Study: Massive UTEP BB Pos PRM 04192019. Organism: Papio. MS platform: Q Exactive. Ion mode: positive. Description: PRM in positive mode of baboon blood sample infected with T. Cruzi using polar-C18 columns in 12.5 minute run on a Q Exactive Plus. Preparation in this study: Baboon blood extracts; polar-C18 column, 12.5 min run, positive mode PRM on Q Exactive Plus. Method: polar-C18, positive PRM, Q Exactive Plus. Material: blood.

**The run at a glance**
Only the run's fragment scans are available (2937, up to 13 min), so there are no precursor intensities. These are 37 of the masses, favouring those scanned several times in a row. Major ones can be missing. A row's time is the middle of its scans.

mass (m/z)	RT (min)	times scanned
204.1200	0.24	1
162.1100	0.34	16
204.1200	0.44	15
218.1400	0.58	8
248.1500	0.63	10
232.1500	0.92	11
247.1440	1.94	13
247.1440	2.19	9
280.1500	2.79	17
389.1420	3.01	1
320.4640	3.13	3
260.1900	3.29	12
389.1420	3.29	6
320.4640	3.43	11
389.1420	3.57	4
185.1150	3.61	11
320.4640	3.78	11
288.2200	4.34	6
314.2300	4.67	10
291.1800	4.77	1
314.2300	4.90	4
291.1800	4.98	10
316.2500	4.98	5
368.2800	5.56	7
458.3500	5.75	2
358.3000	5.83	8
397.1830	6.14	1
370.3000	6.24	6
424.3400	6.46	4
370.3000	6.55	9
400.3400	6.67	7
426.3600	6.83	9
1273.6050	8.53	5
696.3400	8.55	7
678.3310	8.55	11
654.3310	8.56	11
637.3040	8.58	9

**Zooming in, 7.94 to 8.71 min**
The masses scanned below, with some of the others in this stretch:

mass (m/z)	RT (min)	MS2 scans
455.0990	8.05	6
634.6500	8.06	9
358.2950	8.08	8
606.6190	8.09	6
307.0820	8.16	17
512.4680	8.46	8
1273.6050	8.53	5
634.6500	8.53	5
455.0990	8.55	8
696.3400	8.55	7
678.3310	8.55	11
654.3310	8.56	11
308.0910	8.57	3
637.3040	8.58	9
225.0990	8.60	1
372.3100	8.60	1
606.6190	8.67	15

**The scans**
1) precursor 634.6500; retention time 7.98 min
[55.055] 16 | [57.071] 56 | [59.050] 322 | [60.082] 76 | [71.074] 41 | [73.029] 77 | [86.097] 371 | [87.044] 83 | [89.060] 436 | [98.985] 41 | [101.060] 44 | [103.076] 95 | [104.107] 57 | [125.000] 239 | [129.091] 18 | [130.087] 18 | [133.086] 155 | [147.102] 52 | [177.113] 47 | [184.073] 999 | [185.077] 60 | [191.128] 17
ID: Small ions: 104.107 C5H14NO+, 89.060 C4H9O2+, 87.044 C4H7O2+, 86.097 C5H12N+, 73.029 C3H5O2+, 60.082 C3H10N+, 59.050 C3H7O+, 57.071 C4H9+. No confident formula. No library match.

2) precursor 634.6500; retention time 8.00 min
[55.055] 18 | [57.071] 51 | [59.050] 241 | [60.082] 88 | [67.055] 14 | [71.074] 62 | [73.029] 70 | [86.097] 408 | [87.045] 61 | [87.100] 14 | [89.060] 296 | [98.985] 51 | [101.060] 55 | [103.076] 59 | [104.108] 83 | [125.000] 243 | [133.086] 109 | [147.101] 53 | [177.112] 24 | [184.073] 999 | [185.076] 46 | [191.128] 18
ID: Small ions: 104.108 C5H14NO+, 89.060 C4H9O2+, 87.045 C4H7O2+, 86.097 C5H12N+, 73.029 C3H5O2+, 60.082 C3H10N+, 59.050 C3H7O+, 57.071 C4H9+. No confident formula. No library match.

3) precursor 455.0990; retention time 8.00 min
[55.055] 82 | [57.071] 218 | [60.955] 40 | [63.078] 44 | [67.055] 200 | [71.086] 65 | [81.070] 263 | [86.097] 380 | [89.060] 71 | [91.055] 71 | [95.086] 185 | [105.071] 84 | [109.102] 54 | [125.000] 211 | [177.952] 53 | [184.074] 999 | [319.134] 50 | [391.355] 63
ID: Small ions: 109.102 C8H13+, 105.071 C8H9+, 95.086 C7H11+, 91.055 C7H7+, 89.060 C4H9O2+, 86.097 C5H12N+, 81.070 C6H9+, 71.086 C5H11+, 67.055 C5H7+, 57.071 C4H9+, 55.055 C4H7+. No confident formula. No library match.

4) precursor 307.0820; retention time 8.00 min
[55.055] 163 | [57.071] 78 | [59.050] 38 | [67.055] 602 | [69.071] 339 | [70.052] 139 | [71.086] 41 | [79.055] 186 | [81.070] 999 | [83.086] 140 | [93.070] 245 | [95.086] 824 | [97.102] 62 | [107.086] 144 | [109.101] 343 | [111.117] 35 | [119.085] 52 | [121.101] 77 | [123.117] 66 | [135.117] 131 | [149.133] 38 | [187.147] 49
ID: Ranked ion formulas (unconfirmed): C15H15O7+, score 0.70. Assuming C15H15O7+: assigned product ions: 119.085 C9H11+, 107.086 C8H11+, 95.086 C7H11+, 93.070 C7H9+, 81.070 C6H9+, 79.055 C6H7+, 69.071 C5H9+, 67.055 C5H7+, 57.071 C4H9+, 55.055 C4H7+. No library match.

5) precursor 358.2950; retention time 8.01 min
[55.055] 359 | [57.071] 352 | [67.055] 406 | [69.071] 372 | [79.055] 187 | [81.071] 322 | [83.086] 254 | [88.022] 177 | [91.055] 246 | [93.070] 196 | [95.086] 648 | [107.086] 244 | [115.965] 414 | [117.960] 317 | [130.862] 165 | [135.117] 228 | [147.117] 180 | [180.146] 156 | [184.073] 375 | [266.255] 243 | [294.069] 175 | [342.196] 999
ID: Small ions: 107.086 C8H11+, 95.086 C7H11+, 93.070 C7H9+, 91.055 C7H7+, 83.086 C6H11+, 81.071 C6H9+, 79.055 C6H7+, 69.071 C5H9+, 67.055 C5H7+, 57.071 C4H9+, 55.055 C4H7+. No confident formula. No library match.

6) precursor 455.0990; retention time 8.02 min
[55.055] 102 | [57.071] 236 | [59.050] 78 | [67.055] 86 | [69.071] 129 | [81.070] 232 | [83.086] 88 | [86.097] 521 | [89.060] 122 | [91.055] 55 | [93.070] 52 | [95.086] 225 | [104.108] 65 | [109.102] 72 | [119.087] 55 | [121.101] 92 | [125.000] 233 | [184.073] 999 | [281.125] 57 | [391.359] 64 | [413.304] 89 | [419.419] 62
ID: Small ions: 119.087 C9H11+, 109.102 C8H13+, 104.108 C5H14NO+, 95.086 C7H11+, 93.070 C7H9+, 91.055 C7H7+, 89.060 C4H9O2+, 86.097 C5H12N+, 83.086 C6H11+, 81.070 C6H9+, 69.071 C5H9+, 67.055 C5H7+, 59.050 C3H7O+, 57.071 C4H9+, 55.055 C4H7+. No confident formula. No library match.

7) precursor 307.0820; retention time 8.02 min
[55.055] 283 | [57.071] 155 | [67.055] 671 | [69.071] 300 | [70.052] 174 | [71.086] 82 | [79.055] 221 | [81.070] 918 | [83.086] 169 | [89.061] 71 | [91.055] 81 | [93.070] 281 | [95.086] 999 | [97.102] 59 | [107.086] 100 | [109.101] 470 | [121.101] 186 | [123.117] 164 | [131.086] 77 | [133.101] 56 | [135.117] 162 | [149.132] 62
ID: Ranked ion formulas (unconfirmed): C15H15O7+, score 0.69. Assuming C15H15O7+: fragment formulas: 131.086 C10H11+, 107.086 C8H11+, 95.086 C7H11+, 93.070 C7H9+, 91.055 C7H7+, 89.061 C4H9O2+, 81.070 C6H9+, 79.055 C6H7+, 69.071 C5H9+, 67.055 C5H7+, 57.071 C4H9+, 55.055 C4H7+. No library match.

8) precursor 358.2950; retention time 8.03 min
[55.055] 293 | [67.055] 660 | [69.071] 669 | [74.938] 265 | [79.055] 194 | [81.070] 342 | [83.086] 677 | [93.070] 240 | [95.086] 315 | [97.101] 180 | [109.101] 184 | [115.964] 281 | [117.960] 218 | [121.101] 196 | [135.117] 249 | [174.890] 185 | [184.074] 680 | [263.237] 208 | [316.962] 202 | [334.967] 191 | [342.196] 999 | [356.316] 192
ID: Small ions: 109.101 C8H13+, 97.101 C7H13+, 95.086 C7H11+, 93.070 C7H9+, 83.086 C6H11+, 81.070 C6H9+, 79.055 C6H7+, 69.071 C5H9+, 67.055 C5H7+, 55.055 C4H7+. No confident formula. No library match.

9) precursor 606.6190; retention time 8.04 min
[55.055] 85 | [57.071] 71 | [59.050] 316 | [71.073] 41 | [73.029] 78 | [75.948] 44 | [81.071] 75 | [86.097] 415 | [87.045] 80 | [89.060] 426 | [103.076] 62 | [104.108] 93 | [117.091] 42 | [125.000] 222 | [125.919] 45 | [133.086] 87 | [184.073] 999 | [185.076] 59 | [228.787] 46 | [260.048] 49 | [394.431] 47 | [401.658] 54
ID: Small ions: 104.108 C5H14NO+, 89.060 C4H9O2+, 87.045 C4H7O2+, 86.097 C5H12N+, 81.071 C6H9+, 73.029 C3H5O2+, 59.050 C3H7O+, 57.071 C4H9+, 55.055 C4H7+. No confident formula. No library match.

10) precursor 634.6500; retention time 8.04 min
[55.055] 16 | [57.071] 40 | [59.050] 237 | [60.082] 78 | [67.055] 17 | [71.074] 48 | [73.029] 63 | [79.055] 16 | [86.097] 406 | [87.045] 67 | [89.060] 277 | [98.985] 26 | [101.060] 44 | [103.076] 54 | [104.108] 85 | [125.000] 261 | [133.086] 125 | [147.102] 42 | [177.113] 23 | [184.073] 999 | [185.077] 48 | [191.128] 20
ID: Small ions: 104.108 C5H14NO+, 89.060 C4H9O2+, 87.045 C4H7O2+, 86.097 C5H12N+, 73.029 C3H5O2+, 60.082 C3H10N+, 59.050 C3H7O+. No confident formula. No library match.

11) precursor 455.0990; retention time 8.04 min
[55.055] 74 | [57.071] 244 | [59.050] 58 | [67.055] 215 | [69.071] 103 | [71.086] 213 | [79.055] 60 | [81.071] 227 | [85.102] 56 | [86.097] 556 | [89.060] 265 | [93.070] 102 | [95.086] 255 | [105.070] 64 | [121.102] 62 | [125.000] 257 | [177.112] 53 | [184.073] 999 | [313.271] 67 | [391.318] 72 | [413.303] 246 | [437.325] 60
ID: Small ions: 121.102 C9H13+, 105.070 C8H9+, 95.086 C7H11+, 93.070 C7H9+, 89.060 C4H9O2+, 86.097 C5H12N+, 85.102 C6H13+, 81.071 C6H9+, 79.055 C6H7+, 71.086 C5H11+, 69.071 C5H9+, 67.055 C5H7+, 59.050 C3H7O+, 57.071 C4H9+, 55.055 C4H7+. No confident formula. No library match.

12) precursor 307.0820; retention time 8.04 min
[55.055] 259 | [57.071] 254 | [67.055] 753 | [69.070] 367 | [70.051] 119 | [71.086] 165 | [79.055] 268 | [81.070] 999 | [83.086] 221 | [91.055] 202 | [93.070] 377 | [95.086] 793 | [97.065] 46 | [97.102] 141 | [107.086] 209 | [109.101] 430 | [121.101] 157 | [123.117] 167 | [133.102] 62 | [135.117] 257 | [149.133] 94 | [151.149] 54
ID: Ranked ion formulas (unconfirmed): C15H15O7+, score 0.67. Assuming C15H15O7+: peaks explained: 107.086 C8H11+, 97.065 C6H9O+, 95.086 C7H11+, 93.070 C7H9+, 91.055 C7H7+, 81.070 C6H9+, 79.055 C6H7+, 69.070 C5H9+, 67.055 C5H7+, 57.071 C4H9+, 55.055 C4H7+. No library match.

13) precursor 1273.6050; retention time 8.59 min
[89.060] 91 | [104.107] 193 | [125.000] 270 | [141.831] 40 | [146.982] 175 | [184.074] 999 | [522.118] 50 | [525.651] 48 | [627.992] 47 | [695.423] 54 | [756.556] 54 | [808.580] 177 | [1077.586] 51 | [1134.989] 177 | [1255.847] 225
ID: Small ions: 104.107 C5H14NO+, 89.060 C4H9O2+. No confident formula. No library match.

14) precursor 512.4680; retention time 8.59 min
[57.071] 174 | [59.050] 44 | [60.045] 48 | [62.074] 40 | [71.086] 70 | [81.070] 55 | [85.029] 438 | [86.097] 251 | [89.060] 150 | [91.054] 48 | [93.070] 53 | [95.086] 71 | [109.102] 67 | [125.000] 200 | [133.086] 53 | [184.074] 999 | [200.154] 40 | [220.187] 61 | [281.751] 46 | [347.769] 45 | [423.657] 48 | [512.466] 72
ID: Small ions: 109.102 C8H13+, 95.086 C7H11+, 93.070 C7H9+, 89.060 C4H9O2+, 86.097 C5H12N+, 85.029 C4H5O2+, 81.070 C6H9+, 71.086 C5H11+, 57.071 C4H9+. No confident formula. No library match.

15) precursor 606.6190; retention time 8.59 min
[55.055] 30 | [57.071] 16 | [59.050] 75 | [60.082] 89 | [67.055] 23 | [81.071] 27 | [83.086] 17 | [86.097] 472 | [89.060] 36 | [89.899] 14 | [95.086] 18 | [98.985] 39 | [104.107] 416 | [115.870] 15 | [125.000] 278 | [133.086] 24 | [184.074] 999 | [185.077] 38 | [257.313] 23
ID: Small ions: 104.107 C5H14NO+, 86.097 C5H12N+, 60.082 C3H10N+, 59.050 C3H7O+. No confident formula. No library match.

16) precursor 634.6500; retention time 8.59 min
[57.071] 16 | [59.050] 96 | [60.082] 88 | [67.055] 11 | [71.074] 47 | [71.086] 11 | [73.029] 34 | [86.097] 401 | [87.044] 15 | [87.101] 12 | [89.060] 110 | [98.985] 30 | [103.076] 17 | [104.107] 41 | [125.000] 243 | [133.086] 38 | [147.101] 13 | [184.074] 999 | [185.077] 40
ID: Small ions: 89.060 C4H9O2+, 86.097 C5H12N+, 60.082 C3H10N+, 59.050 C3H7O+. No confident formula. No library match.

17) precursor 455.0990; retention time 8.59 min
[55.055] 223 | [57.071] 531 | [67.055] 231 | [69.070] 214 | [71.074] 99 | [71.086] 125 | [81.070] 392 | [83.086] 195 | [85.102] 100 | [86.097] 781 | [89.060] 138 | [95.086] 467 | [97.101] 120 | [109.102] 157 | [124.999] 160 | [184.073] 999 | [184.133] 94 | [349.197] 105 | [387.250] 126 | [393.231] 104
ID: Small ions: 109.102 C8H13+, 97.101 C7H13+, 95.086 C7H11+, 89.060 C4H9O2+, 86.097 C5H12N+, 85.102 C6H13+, 83.086 C6H11+, 81.070 C6H9+, 71.086 C5H11+, 69.070 C5H9+, 67.055 C5H7+, 57.071 C4H9+, 55.055 C4H7+. No confident formula. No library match.

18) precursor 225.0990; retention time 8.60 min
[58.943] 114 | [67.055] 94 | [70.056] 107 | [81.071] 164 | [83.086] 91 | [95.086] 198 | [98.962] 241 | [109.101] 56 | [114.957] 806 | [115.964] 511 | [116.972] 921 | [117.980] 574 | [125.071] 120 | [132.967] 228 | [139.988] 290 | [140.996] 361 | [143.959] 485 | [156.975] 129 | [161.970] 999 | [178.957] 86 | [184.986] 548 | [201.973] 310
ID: Reads as inorganic or metal-containing ion. A better scan would help confirm this.

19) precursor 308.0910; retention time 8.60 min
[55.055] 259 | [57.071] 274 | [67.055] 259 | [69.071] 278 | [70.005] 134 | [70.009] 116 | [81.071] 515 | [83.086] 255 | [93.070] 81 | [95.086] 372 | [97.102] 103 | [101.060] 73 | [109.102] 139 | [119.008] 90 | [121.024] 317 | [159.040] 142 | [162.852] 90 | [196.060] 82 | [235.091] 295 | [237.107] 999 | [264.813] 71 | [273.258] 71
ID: Small ions: 109.102 C8H13+, 97.102 C7H13+, 95.086 C7H11+, 93.070 C7H9+, 83.086 C6H11+, 81.071 C6H9+, 69.071 C5H9+, 67.055 C5H7+, 57.071 C4H9+, 55.055 C4H7+. Ranked ion formulas (unconfirmed): C10H18N3O6S+, score 0.22. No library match.

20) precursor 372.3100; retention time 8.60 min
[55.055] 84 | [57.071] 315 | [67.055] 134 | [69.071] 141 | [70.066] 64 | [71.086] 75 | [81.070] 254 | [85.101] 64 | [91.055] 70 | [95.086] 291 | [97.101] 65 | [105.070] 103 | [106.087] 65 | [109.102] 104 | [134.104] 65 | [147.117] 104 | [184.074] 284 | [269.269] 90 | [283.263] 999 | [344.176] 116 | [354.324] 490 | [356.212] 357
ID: Tentative composition C21H42NO4+. A better scan would help confirm this.
Fragment ions: 283.263: C18H35O2+ (loss of C3H7NO2) | 147.117: C11H15+ | 109.102: C8H13+ | 106.087: C4H12NO2+ | 105.070: C8H9+ | 97.101: C7H13+ | 95.086: C7H11+ | 91.055: C7H7+ | 85.101: C6H13+ | 81.070: C6H9+ | 71.086: C5H11+ | 70.066: C4H8N+ | 69.071: C5H9+ | 67.055: C5H7+ | 57.071: C4H9+ | 55.055: C4H7+

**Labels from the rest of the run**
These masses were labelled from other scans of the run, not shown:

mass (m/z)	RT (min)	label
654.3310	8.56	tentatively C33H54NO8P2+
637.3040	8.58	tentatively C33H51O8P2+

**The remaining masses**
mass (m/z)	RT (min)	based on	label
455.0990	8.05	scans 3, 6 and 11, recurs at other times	unknown (perhaps background, or a peak's tail)
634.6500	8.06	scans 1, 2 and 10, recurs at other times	unknown (perhaps background, or a peak's tail)
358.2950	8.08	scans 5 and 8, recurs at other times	unknown (perhaps background, or a peak's tail)
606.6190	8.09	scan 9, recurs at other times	unknown (perhaps background, or a peak's tail)
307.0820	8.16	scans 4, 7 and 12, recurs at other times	unknown (perhaps background, or a peak's tail)
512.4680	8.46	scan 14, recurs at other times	unknown (perhaps background, or a peak's tail)
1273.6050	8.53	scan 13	unknown
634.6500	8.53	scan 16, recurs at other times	unknown (perhaps background, or a peak's tail)
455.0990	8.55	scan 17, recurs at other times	unknown (perhaps background, or a peak's tail)
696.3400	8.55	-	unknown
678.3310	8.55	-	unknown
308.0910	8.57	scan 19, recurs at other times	unknown (perhaps background, or a peak's tail)
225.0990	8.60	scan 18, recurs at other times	probably an inorganic or metal-containing ion (perhaps background, or a peak's tail)
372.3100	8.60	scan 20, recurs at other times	tentatively C21H42NO4+ (perhaps background, or a peak's tail)
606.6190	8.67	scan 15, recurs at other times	unknown (perhaps background, or a peak's tail)